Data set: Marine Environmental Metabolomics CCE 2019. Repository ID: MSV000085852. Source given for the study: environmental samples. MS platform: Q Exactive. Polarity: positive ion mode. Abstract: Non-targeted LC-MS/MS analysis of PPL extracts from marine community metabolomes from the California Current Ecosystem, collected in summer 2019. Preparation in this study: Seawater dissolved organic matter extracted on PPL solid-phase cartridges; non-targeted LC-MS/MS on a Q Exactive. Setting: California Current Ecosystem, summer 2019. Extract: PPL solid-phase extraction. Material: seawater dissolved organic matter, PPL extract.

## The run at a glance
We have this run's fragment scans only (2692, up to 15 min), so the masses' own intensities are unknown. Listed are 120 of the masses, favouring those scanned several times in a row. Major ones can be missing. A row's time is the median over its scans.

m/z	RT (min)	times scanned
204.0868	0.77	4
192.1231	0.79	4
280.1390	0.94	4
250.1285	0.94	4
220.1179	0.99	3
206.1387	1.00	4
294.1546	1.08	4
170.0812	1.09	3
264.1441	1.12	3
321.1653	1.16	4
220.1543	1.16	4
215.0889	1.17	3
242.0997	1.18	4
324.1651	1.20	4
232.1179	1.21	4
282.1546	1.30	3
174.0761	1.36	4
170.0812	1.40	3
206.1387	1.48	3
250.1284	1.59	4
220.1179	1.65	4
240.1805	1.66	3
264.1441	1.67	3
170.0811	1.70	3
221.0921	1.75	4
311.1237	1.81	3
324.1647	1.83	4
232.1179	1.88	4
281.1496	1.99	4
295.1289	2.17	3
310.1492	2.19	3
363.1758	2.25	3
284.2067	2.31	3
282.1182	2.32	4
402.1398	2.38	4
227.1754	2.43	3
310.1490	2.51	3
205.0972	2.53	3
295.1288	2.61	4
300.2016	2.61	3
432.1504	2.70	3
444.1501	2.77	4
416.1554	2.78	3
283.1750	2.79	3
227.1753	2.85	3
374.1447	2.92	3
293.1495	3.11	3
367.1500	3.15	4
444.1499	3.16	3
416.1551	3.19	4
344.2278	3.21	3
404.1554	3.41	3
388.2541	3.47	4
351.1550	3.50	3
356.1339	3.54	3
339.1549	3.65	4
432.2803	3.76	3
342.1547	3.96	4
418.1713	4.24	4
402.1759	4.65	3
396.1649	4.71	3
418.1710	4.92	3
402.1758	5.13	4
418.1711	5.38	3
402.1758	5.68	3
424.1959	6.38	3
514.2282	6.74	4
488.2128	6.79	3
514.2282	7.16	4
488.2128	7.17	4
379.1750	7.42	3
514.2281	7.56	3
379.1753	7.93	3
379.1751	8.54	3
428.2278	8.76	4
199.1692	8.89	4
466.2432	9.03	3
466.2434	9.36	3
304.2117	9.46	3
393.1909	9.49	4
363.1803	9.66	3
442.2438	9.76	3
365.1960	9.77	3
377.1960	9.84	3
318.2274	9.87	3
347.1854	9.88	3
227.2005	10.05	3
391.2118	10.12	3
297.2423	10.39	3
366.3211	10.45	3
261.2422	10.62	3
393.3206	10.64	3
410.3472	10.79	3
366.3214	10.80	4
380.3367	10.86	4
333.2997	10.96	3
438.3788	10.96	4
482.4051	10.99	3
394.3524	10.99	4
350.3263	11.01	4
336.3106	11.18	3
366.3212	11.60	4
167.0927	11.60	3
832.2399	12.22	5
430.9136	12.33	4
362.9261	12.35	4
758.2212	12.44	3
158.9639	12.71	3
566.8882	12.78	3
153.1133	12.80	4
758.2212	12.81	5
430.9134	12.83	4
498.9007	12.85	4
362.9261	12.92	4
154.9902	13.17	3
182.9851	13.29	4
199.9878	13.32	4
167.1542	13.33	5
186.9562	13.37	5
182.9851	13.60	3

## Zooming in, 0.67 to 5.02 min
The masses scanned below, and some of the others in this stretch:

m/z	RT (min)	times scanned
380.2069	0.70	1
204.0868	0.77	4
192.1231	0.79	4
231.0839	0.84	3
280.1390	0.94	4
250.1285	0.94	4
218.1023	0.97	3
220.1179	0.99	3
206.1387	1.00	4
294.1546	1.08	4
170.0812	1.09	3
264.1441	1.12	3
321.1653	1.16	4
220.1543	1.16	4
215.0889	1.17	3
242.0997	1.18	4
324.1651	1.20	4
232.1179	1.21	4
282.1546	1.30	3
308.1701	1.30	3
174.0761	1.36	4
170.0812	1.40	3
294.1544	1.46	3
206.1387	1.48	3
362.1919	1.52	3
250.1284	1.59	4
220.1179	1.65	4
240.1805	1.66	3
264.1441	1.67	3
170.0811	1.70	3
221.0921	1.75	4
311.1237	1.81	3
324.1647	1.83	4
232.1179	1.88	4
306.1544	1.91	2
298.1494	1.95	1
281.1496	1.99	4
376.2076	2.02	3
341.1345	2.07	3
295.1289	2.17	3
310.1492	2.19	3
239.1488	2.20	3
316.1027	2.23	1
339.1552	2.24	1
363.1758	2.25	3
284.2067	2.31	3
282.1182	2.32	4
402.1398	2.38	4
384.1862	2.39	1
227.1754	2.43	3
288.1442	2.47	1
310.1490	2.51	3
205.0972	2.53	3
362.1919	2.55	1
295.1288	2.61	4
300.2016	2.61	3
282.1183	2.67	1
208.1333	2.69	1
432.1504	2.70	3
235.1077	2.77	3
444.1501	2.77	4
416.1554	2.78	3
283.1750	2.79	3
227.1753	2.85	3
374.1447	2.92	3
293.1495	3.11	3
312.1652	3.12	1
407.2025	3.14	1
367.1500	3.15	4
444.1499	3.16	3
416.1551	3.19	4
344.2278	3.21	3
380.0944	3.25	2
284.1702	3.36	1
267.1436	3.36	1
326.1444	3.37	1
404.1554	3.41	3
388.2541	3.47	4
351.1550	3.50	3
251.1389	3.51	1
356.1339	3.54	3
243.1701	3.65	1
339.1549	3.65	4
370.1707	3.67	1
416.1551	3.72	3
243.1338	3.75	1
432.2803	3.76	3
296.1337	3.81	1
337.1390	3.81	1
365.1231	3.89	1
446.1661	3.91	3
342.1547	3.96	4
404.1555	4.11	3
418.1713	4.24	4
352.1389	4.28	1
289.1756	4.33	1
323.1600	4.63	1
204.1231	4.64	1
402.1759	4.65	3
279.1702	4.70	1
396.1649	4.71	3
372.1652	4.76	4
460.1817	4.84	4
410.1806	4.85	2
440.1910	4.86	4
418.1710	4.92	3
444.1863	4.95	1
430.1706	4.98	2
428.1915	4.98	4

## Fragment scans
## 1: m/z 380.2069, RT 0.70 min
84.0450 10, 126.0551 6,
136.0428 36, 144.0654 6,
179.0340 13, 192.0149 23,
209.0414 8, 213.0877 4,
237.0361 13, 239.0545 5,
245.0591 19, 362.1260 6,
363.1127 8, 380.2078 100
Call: Fragments with one fitting formula: 144.0654 C6H10NO3+, 126.0551 C6H8NO2+, 84.0450 C4H6NO+. Often a marker: 84.0450 (glutamate or glutamine fragment); isomers are possible.

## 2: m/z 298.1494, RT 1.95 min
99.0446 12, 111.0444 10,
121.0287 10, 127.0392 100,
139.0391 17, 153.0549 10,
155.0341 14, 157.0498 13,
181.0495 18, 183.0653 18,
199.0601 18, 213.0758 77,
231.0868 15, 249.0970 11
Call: C11H24NO8+; most likely C11H20O8 as [M+NH4]+. No structure assigned.
Peak assignments: 99.0446 = C5H7O2+; 111.0444 = C6H7O2+; 121.0287 = C7H5O2+; 127.0392 = C6H7O3+; 139.0391 = C7H7O3+; 153.0549 = C8H9O3+; 155.0341 = C7H7O4+; 157.0498 = C7H9O4+; 181.0495 = C9H9O4+; 183.0653 = C9H11O4+; 199.0601 = C9H11O5+; 213.0758 = C10H13O5+; 231.0868 = C10H15O6+; 249.0970 = C10H17O7+

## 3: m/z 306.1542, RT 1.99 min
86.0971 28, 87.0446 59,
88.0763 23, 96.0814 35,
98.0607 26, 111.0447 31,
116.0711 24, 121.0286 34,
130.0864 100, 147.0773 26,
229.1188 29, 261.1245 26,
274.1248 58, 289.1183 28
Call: Best ion formula, uncertain: C13H24NO7+. Possibly formed in the source.
Peak assignments: 86.0971 = C5H12N+; 87.0446 = C4H7O2+; 88.0763 = C4H10NO+; 96.0814 = C6H10N+; 98.0607 = C5H8NO+; 111.0447 = C6H7O2+; 116.0711 = C5H10NO2+; 121.0286 = C7H5O2+; 130.0864 = C6H12NO2+

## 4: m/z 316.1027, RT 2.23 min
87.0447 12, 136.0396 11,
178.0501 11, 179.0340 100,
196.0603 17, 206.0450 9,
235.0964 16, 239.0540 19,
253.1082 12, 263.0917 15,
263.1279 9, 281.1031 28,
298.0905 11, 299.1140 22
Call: The ion is C13H18NO8+.
Peak assignments: 87.0447 = C4H7O2+; 136.0396 = C7H6NO2+; 178.0501 = C9H8NO3+; 179.0340 = C9H7O4+; 196.0603 = C9H10NO4+; 206.0450 = C10H8NO4+

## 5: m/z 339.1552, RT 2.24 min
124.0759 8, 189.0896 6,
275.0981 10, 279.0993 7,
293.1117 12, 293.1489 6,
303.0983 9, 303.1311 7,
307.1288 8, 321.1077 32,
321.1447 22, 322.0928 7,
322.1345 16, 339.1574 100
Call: Best ion formula, uncertain: C16H23N2O6+.
Peak assignments: 124.0759 = C7H10NO+; 279.0993 = C13H15N2O5+ loss of C3H8O; 307.1288 = C15H19N2O5+ loss of CH4O; 321.1447 = C16H21N2O5+ loss of H2O; 339.1574 = precursor

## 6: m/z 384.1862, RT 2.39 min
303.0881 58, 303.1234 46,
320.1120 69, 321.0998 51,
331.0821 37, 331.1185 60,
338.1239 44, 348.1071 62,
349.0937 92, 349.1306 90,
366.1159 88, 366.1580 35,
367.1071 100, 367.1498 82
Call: Not annotated.

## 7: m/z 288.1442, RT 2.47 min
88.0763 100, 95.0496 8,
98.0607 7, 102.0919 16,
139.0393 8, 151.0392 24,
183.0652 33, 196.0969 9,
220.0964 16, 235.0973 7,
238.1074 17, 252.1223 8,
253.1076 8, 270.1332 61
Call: The ion is C13H22NO6+.
Peak assignments: 88.0763 = C4H10NO+; 95.0496 = C6H7O+; 98.0607 = C5H8NO+; 102.0919 = C5H12NO+; 139.0393 = C7H7O3+; 151.0392 = C8H7O3+; 183.0652 = C9H11O4+; 196.0969 = C10H14NO3+ loss of C3H8O3; 235.0973 = C13H15O4+ loss of 2 H2O + NH3; 238.1074 = C12H16NO4+; 253.1076 = C13H17O5+ loss of H2O + NH3

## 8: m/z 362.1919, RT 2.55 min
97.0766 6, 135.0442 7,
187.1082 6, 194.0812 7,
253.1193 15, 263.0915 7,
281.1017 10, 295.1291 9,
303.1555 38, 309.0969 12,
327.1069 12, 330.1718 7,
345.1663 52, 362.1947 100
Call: Best ion formula, uncertain: C15H28N3O7+.
Peak assignments: 97.0766 = C5H9N2+; 135.0442 = C8H7O2+; 187.1082 = C8H15N2O3+; 194.0812 = C10H12NO3+; 253.1193 = C12H17N2O4+; 295.1291 = C14H19N2O5+; 303.1555 = C13H23N2O6+ loss of C2H5NO; 345.1663 = C15H25N2O7+ loss of NH3; 362.1947 = precursor

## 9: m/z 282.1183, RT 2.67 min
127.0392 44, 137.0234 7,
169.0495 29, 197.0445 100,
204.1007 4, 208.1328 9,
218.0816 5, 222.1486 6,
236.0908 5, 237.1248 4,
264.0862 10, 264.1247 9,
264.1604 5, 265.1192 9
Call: C10H20NO8+; most likely C10H16O8 as [M+NH4]+. No structure assigned.
Chance of each structure for C10H16O8 [M+NH4]+: 0.10 COC1OC2COC(C)(C(=O)O)OC2C(O)C1O; 0.90 something else
Peak assignments: 127.0392 = C6H7O3+; 137.0234 = C7H5O3+; 169.0495 = C8H9O4+; 197.0445 = C9H9O5+

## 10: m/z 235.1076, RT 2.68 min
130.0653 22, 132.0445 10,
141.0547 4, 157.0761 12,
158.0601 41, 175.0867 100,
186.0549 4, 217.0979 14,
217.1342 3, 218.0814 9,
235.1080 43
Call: The ion is C12H15N2O3+.
Peak assignments: 130.0653 = C9H8N+; 132.0445 = C8H6NO+; 141.0547 = C7H9O3+ loss of C5H6N2; 157.0761 = C10H9N2+ loss of C2H6O3; 158.0601 = C10H8NO+ loss of C2H7NO2; 175.0867 = C10H11N2O+ loss of C2H4O2; 186.0549 = C11H8NO2+; 217.0979 = C12H13N2O2+ loss of H2O; 218.0814 = C12H12NO3+ loss of NH3; 235.1080 = precursor

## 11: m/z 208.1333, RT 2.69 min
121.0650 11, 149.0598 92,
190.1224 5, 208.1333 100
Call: The ion is C12H18NO2+.
Peak assignments: 121.0650 = C8H9O+ loss of C4H9NO; 149.0598 = C9H9O2+ loss of C3H9N; 190.1224 = C12H16NO+ loss of H2O; 208.1333 = precursor

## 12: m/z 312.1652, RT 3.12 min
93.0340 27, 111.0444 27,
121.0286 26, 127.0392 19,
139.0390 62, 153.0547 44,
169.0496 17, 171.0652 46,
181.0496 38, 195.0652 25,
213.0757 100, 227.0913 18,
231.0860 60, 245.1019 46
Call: C12H26NO8+; most likely C12H22O8 as [M+NH4]+. No structure assigned.
Peak assignments: 93.0340 = C6H5O+; 111.0444 = C6H7O2+; 121.0286 = C7H5O2+; 127.0392 = C6H7O3+; 139.0390 = C7H7O3+; 153.0547 = C8H9O3+; 169.0496 = C8H9O4+; 171.0652 = C8H11O4+; 181.0496 = C9H9O4+; 195.0652 = C10H11O4+; 213.0757 = C10H13O5+; 227.0913 = C11H15O5+; 231.0860 = C10H15O6+; 245.1019 = C11H17O6+

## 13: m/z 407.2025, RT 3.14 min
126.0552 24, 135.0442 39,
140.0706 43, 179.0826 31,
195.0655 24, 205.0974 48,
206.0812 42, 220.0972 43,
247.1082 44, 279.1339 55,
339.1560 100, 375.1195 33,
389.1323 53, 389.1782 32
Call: Best ion formula, uncertain: C17H31N2O9+.
Peak assignments: 126.0552 = C6H8NO2+; 135.0442 = C8H7O2+; 140.0706 = C7H10NO2+; 179.0826 = C9H11N2O2+; 195.0655 = C10H11O4+; 205.0974 = C11H13N2O2+; 206.0812 = C11H12NO3+; 220.0972 = C12H14NO3+; 279.1339 = C14H19N2O4+; 339.1560 = C16H23N2O6+

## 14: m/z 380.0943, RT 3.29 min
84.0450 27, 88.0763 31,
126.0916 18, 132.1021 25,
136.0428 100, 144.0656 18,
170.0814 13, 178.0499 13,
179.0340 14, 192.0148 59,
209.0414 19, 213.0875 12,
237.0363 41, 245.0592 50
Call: Formula candidates: C13H22N3O6S2+, score 0.79. Top candidate: [M+H]+ of C13H21N3O6S2. Assuming C13H22N3O6S2+: assigned product ions: 245.0592 C9H13N2O4S+, 237.0363 C7H13N2O3S2+, 213.0875 C9H13N2O4+, 209.0414 C6H13N2O2S2+, 192.0148 C6H10NO2S2+, 179.0340 C9H7O4+, 178.0499 C9H8NO3+, 170.0814 C8H12NO3+, 144.0656 C6H10NO3+, 136.0428 C4H10NO2S+, 132.1021 C6H14NO2+, 126.0916 C7H12NO+, 88.0763 C4H10NO+, 84.0450 C4H6NO+.

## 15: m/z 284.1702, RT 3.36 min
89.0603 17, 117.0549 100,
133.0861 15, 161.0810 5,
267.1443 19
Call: [M+NH4]+ of C11H22O7; best candidate, uncertain: COC(=O)COCCOCCOCCOCCO.
Chance of each structure for C11H22O7 [M+NH4]+: 0.69 COC(=O)COCCOCCOCCOCCO; 0.31 something else
Peak assignments: 89.0603 = C4H9O2+; 117.0549 = C5H9O3+; 133.0861 = C6H13O3+; 267.1443 = C11H23O7+ loss of NH3

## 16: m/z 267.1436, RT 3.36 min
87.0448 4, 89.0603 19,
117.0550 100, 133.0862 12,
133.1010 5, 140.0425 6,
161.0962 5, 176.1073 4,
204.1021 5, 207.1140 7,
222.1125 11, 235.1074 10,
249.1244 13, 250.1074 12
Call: Comes out with scan 15, and the two masses fit one molecule, C11H22O7, as [M+NH4]+ there and [M+H]+ here. The ion is then C11H23O7+.
Peak assignments: 87.0448 = C4H7O2+; 89.0603 = C4H9O2+; 117.0550 = C5H9O3+; 133.0862 = C6H13O3+; 133.1010 = C10H13+

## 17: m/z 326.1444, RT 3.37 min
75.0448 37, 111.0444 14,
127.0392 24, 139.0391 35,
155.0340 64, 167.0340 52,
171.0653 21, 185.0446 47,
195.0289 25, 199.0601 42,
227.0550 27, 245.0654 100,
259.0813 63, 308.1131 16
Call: C12H24NO9+; most likely C12H20O9 as [M+NH4]+. No structure assigned.
Peak assignments: 75.0448 = C3H7O2+; 111.0444 = C6H7O2+; 127.0392 = C6H7O3+; 139.0391 = C7H7O3+; 155.0340 = C7H7O4+; 167.0340 = C8H7O4+; 171.0653 = C8H11O4+; 195.0289 = C9H7O5+; 199.0601 = C9H11O5+; 227.0550 = C10H11O6+; 245.0654 = C10H13O7+; 259.0813 = C11H15O7+

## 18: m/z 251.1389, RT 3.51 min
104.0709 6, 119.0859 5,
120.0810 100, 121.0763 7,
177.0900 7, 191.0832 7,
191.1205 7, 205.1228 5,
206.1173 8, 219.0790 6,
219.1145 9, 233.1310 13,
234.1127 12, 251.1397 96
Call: C13H19N2O3+; most likely C13H18N2O3 as [M+H]+. No structure assigned. Class: Carboxylic acids and derivatives.
Chance of each structure for C13H18N2O3 [M+H]+: 0.13 COC(=O)C(C)NC(=O)C(N)Cc1ccccc1; 0.87 something else
Peak assignments: 104.0709 = C4H10NO2+; 119.0859 = C9H11+; 120.0810 = C8H10N+; 121.0763 = C7H9N2+; 206.1173 = C12H16NO2+ loss of CH3NO; 234.1127 = C13H16NO3+ loss of NH3; 251.1397 = precursor

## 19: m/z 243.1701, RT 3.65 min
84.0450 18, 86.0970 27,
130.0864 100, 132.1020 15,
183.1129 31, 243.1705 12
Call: C12H23N2O3+; most likely C12H22N2O3 as [M+H]+. No structure assigned. Class: Carboxylic acids and derivatives.
Peak assignments: 84.0450 = C4H6NO+; 86.0970 = C5H12N+; 130.0864 = C6H12NO2+; 132.1020 = C6H14NO2+; 183.1129 = C9H15N2O2+ loss of C3H8O; 243.1705 = precursor

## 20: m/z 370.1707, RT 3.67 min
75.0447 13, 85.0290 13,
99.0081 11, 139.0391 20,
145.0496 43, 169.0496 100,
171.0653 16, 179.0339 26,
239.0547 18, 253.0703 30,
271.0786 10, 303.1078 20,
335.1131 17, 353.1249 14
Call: C14H28NO10+; most likely C14H24O10 as [M+NH4]+. No structure assigned.
Peak assignments: 75.0447 = C3H7O2+; 85.0290 = C4H5O2+; 99.0081 = C4H3O3+; 139.0391 = C7H7O3+; 145.0496 = C6H9O4+; 169.0496 = C8H9O4+; 171.0653 = C8H11O4+; 179.0339 = C9H7O4+; 239.0547 = C11H11O6+; 303.1078 = C13H19O8+

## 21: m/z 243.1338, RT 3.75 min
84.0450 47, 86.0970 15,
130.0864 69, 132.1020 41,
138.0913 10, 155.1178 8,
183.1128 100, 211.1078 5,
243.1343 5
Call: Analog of Pyroglutamylvaline (CC(C)C(NC(=O)C1CCC(=O)N1)C(=O)O); mass difference +14.0157, +CH2. Formula C11H18N2O4, [M+H]+. Probably one more CH2 (methylated form or homolog); the site is not known. The link is tentative.
Peak assignments: 84.0450 = C4H6NO+; 86.0970 = C5H12N+; 130.0864 = C6H12NO2+; 132.1020 = C6H14NO2+; 138.0913 = C8H12NO+; 155.1178 = C8H15N2O+ loss of C3H4O3; 183.1128 = C9H15N2O2+ loss of C2H4O2; 211.1078 = C10H15N2O3+ loss of CH4O; 243.1343 = precursor

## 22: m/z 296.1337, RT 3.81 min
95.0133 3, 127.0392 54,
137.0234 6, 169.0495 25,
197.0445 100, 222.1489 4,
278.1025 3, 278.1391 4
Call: C11H22NO8+; most likely C11H18O8 as [M+NH4]+. No structure assigned.
Peak assignments: 127.0392 = C6H7O3+; 137.0234 = C7H5O3+; 169.0495 = C8H9O4+; 197.0445 = C9H9O5+

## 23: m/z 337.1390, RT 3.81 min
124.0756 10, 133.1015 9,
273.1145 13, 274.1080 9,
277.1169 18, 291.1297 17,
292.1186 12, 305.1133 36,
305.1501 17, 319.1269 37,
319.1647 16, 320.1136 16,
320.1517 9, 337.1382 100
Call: Neutral losses: NH3 to 320.1136, CH4O to 305.1133, CH3NO to 292.1186. Fragments with one fitting formula: 133.1015 C10H13+.

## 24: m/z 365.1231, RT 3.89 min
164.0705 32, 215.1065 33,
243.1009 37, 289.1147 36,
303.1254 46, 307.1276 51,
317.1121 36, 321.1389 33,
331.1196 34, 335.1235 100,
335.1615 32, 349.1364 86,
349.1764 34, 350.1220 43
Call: Best ion formula, uncertain: C18H21O8+. Some main peaks are unassigned, so the spectrum may be mixed.

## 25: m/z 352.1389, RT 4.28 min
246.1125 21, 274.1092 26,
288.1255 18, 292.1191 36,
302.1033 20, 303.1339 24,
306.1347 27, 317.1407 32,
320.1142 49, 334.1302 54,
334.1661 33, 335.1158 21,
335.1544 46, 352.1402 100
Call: The ion is C17H22NO7+.
Peak assignments: 246.1125 = C14H16NO3+; 274.1092 = C15H16NO4+ loss of C2H6O3; 292.1191 = C15H18NO5+ loss of C2H4O2; 302.1033 = C16H16NO5+; 306.1347 = C16H20NO5+ loss of CH2O2; 320.1142 = C16H18NO6+ loss of CH4O; 334.1302 = C17H20NO6+ loss of H2O; 352.1402 = precursor

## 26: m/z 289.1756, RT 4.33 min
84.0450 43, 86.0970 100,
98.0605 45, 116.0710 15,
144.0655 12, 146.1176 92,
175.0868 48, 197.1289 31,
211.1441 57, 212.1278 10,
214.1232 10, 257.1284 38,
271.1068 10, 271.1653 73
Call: C13H25N2O5+; most likely C13H24N2O5 as [M+H]+. No structure assigned. Class: Carboxylic acids and derivatives.
Peak assignments: 84.0450 = C4H6NO+; 86.0970 = C5H12N+; 98.0605 = C5H8NO+; 116.0710 = C5H10NO2+; 144.0655 = C6H10NO3+; 146.1176 = C7H16NO2+; 175.0868 = C10H11N2O+; 197.1289 = C10H17N2O2+ loss of C3H8O3; 211.1441 = C11H19N2O2+ loss of C2H6O3; 212.1278 = C11H18NO3+ loss of C2H7NO2; 271.1653 = C13H23N2O4+ loss of H2O

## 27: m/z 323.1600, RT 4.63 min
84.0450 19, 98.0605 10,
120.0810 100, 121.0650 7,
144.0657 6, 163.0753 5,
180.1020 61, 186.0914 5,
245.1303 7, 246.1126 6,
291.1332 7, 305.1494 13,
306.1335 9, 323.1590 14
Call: The ion is C16H23N2O5+. Class: Carboxylic acids and derivatives.
Peak assignments: 84.0450 = C4H6NO+; 98.0605 = C5H8NO+; 120.0810 = C8H10N+; 121.0650 = C8H9O+; 144.0657 = C6H10NO3+; 163.0753 = C10H11O2+; 180.1020 = C10H14NO2+; 186.0914 = C12H12NO+; 246.1126 = C14H16NO3+ loss of C2H7NO2; 305.1494 = C16H21N2O4+ loss of H2O; 306.1335 = C16H20NO5+ loss of NH3; 323.1590 = precursor

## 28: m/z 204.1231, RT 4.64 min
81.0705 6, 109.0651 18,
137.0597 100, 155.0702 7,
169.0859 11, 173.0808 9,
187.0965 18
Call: The ion is C9H18NO4+.
Peak assignments: 81.0705 = C6H9+; 109.0651 = C7H9O+; 137.0597 = C8H9O2+; 155.0702 = C8H11O3+; 169.0859 = C9H13O3+ loss of H2O + NH3; 173.0808 = C8H13O4+ loss of CH5N; 187.0965 = C9H15O4+ loss of NH3

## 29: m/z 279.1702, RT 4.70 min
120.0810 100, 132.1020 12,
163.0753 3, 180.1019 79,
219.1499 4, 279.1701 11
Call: C15H23N2O3+; most likely C15H22N2O3 as [M+H]+. No structure assigned. Class: Carboxylic acids and derivatives.
Chance of each structure for C15H22N2O3 [M+H]+: 0.19 COC(=O)C(Cc1ccccc1)NC(=O)C(N)C(C)C; 0.81 something else
Peak assignments: 120.0810 = C8H10N+; 132.1020 = C6H14NO2+; 180.1019 = C10H14NO2+ loss of C5H9NO; 279.1701 = precursor

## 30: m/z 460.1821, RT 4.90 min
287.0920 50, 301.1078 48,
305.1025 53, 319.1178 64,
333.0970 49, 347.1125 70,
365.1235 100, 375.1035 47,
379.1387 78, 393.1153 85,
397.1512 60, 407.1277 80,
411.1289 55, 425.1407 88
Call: C20H30NO11+; most likely C20H26O11 as [M+NH4]+. No structure assigned.
Peak assignments: 301.1078 = C17H17O5+; 319.1178 = C17H19O6+; 333.0970 = C17H17O7+; 347.1125 = C18H19O7+; 365.1235 = C18H21O8+; 379.1387 = C19H23O8+; 397.1512 = C19H25O9+ loss of CH5NO2; 411.1289 = C19H23O10+

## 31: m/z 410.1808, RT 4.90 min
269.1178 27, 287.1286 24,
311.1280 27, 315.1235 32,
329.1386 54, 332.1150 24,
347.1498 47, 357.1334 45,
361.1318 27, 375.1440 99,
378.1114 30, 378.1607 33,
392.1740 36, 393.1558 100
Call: The ion is C20H28NO8+.
Peak assignments: 269.1178 = C17H17O3+; 287.1286 = C17H19O4+; 311.1280 = C19H19O4+; 315.1235 = C18H19O5+; 329.1386 = C19H21O5+; 332.1150 = C17H18NO6+; 347.1498 = C19H23O6+ loss of CH5NO2; 357.1334 = C20H21O6+ loss of 2 H2O + NH3; 375.1440 = C20H23O7+ loss of H2O + NH3; 393.1558 = C20H25O8+ loss of NH3

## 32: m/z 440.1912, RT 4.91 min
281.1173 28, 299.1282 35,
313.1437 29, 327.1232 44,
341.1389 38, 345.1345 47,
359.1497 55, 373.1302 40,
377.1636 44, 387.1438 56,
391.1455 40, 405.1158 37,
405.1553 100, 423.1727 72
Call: C21H30NO9+; most likely C21H26O9 as [M+NH4]+. No structure assigned.
Peak assignments: 281.1173 = C18H17O3+; 299.1282 = C18H19O4+; 313.1437 = C19H21O4+; 327.1232 = C19H19O5+; 341.1389 = C20H21O5+; 345.1345 = C19H21O6+; 359.1497 = C20H23O6+; 373.1302 = C20H21O7+; 387.1438 = C21H23O7+ loss of 2 H2O + NH3; 405.1553 = C21H25O8+ loss of H2O + NH3

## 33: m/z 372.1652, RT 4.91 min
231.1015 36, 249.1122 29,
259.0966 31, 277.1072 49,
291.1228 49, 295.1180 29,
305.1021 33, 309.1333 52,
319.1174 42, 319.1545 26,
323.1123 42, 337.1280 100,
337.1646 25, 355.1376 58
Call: C17H26NO8+; most likely C17H22O8 as [M+NH4]+. No structure assigned.
Peak assignments: 231.1015 = C14H15O3+; 249.1122 = C14H17O4+; 259.0966 = C15H15O4+; 277.1072 = C15H17O5+; 291.1228 = C16H19O5+; 295.1180 = C15H19O6+ loss of C2H7NO2; 305.1021 = C16H17O6+; 309.1333 = C16H21O6+ loss of CH5NO2; 319.1174 = C17H19O6+ loss of 2 H2O + NH3; 323.1123 = C16H19O7+; 337.1280 = C17H21O7+ loss of H2O + NH3

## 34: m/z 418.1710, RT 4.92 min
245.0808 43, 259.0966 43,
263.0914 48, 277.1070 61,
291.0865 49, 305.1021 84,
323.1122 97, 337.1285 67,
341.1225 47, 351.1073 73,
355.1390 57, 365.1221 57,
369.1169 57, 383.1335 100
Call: C18H28NO10+; most likely C18H24O10 as [M+NH4]+. No structure assigned.
Peak assignments: 259.0966 = C15H15O4+; 277.1070 = C15H17O5+; 291.0865 = C15H15O6+; 305.1021 = C16H17O6+; 323.1122 = C16H19O7+; 337.1285 = C17H21O7+; 351.1073 = C17H19O8+; 355.1390 = C17H23O8+ loss of CH5NO2; 383.1335 = C18H23O9+ loss of H2O + NH3

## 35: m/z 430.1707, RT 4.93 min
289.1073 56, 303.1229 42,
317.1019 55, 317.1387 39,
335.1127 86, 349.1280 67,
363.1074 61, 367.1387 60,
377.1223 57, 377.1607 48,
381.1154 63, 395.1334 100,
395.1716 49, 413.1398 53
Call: C19H28NO10+; most likely C19H24O10 as [M+NH4]+. No structure assigned.
Peak assignments: 289.1073 = C16H17O5+; 303.1229 = C17H19O5+; 317.1019 = C17H17O6+; 317.1387 = C18H21O5+; 335.1127 = C17H19O7+; 349.1280 = C18H21O7+; 363.1074 = C18H19O8+; 367.1387 = C18H23O8+ loss of CH5NO2; 395.1334 = C19H23O9+ loss of H2O + NH3

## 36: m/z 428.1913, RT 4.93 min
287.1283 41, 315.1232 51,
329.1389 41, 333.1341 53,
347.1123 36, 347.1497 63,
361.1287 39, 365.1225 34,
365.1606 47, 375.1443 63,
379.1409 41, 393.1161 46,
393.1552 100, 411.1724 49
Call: C20H30NO9+; most likely C20H26O9 as [M+NH4]+. No structure assigned.
Peak assignments: 287.1283 = C17H19O4+; 315.1232 = C18H19O5+; 329.1389 = C19H21O5+; 333.1341 = C18H21O6+; 347.1123 = C18H19O7+; 347.1497 = C19H23O6+; 361.1287 = C19H21O7+; 365.1606 = C19H25O7+ loss of CH5NO2; 375.1443 = C20H23O7+ loss of 2 H2O + NH3; 379.1409 = C19H23O8+; 393.1552 = C20H25O8+ loss of H2O + NH3

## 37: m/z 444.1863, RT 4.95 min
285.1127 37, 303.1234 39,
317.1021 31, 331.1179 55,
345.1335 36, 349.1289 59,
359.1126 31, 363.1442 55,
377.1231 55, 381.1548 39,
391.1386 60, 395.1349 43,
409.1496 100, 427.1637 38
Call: C20H30NO10+; most likely C20H26O10 as [M+NH4]+. No structure assigned.
Peak assignments: 285.1127 = C17H17O4+; 303.1234 = C17H19O5+; 317.1021 = C17H17O6+; 331.1179 = C18H19O6+; 345.1335 = C19H21O6+; 349.1289 = C18H21O7+; 359.1126 = C19H19O7+; 363.1442 = C19H23O7+; 377.1231 = C19H21O8+; 381.1548 = C19H25O8+ loss of CH5NO2; 391.1386 = C20H23O8+ loss of 2 H2O + NH3; 395.1349 = C19H23O9+; 409.1496 = C20H25O9+ loss of H2O + NH3

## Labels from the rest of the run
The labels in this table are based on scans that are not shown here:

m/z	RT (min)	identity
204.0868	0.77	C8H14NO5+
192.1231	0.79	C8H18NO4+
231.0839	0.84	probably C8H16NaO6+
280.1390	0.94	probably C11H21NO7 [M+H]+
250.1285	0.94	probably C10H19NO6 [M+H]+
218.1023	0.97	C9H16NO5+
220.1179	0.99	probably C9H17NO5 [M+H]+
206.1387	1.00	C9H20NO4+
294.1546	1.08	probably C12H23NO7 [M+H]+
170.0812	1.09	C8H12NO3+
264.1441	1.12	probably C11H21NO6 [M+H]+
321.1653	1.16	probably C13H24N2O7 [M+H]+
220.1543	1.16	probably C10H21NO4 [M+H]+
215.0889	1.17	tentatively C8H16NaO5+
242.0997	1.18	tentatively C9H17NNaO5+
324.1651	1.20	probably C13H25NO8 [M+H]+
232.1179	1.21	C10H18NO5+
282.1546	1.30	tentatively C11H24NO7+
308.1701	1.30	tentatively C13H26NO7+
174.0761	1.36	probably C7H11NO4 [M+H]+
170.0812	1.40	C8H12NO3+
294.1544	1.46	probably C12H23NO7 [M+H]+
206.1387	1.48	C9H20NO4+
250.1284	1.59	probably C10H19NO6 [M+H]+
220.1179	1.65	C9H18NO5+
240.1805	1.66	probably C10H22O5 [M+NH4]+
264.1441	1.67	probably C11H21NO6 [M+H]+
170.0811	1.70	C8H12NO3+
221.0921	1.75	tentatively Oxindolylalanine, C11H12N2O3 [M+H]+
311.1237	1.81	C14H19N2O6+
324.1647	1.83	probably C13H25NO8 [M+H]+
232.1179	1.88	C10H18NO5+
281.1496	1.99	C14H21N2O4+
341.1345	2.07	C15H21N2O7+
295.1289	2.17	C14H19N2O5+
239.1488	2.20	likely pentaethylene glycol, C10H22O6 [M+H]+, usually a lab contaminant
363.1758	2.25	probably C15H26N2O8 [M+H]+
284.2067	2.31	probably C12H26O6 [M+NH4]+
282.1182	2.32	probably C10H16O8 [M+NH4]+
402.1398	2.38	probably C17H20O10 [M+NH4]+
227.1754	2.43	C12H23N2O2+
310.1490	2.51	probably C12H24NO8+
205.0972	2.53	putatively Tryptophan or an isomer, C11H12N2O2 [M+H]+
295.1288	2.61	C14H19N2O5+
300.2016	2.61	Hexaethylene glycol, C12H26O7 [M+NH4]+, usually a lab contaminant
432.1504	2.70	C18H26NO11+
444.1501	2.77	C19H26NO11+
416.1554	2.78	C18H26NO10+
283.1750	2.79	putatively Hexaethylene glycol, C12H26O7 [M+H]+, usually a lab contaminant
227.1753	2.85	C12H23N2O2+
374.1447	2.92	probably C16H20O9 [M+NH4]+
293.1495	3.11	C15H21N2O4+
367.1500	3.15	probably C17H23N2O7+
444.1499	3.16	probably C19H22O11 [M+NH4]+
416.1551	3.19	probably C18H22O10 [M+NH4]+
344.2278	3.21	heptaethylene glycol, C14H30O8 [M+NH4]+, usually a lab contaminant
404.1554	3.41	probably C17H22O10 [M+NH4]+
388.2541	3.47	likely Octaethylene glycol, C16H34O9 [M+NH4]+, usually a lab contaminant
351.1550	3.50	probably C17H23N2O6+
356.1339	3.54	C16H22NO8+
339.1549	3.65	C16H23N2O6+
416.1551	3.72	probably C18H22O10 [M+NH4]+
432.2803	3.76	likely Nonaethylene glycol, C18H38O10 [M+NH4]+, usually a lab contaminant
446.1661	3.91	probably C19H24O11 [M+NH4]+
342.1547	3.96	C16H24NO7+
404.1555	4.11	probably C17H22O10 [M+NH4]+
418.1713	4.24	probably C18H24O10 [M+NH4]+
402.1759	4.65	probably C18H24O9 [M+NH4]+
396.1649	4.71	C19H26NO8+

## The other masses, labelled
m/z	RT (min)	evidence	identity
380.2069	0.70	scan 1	unknown
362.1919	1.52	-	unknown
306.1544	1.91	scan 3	tentatively C13H24NO7+
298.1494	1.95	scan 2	probably C11H20O8 [M+NH4]+
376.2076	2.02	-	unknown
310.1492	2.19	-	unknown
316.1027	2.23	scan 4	C13H18NO8+
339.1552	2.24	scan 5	tentatively C16H23N2O6+
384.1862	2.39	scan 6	unknown
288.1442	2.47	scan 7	C13H22NO6+
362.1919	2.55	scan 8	tentatively C15H28N3O7+
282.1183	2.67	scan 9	probably C10H16O8 [M+NH4]+
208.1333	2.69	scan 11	C12H18NO2+
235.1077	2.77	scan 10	C12H15N2O3+
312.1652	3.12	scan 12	probably C12H22O8 [M+NH4]+
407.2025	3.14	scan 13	tentatively C17H31N2O9+
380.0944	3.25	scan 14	unknown
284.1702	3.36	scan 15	tentatively COC(=O)COCCOCCOCCOCCO, C11H22O7 [M+NH4]+, usually a lab contaminant
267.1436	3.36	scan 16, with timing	probably [M+H]+ of the molecule that gives 284.1702 (tentatively COC(=O)COCCOCCOCCOCCO), usually a lab contaminant
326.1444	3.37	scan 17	probably C12H20O9 [M+NH4]+
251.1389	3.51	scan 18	probably C13H18N2O3 [M+H]+
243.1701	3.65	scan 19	probably C12H22N2O3 [M+H]+
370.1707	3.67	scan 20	probably C14H24O10 [M+NH4]+
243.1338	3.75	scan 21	probably C11H18N2O4 [M+H]+
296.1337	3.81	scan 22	probably C11H18O8 [M+NH4]+
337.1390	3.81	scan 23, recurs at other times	unknown (perhaps background, or a peak's tail)
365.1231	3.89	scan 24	tentatively C18H21O8+ (the spectrum may be mixed)
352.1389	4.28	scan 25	C17H22NO7+
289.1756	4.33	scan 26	probably C13H24N2O5 [M+H]+
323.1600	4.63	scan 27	C16H23N2O5+
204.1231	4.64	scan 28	C9H18NO4+
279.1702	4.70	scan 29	probably C15H22N2O3 [M+H]+
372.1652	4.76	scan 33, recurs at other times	probably C17H22O8 [M+NH4]+ (perhaps background, or a peak's tail)
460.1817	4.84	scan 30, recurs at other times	probably C20H26O11 [M+NH4]+ (perhaps background, or a peak's tail)
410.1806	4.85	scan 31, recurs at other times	C20H28NO8+ (perhaps background, or a peak's tail)
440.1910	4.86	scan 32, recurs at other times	probably C21H26O9 [M+NH4]+ (perhaps background, or a peak's tail)
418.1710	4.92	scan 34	probably C18H24O10 [M+NH4]+
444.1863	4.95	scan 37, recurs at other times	probably C20H26O10 [M+NH4]+ (perhaps background, or a peak's tail)
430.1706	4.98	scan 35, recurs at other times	probably C19H24O10 [M+NH4]+ (perhaps background, or a peak's tail)
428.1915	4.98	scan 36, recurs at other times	probably C20H26O9 [M+NH4]+ (perhaps background, or a peak's tail)

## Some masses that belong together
- At 3.36 min, 2 masses probably come from one molecule, tentatively COC(=O)COCCOCCOCCOCCO (C11H22O7), usually a lab contaminant: 284.1702 [M+NH4]+ and 267.1436 [M+H]+.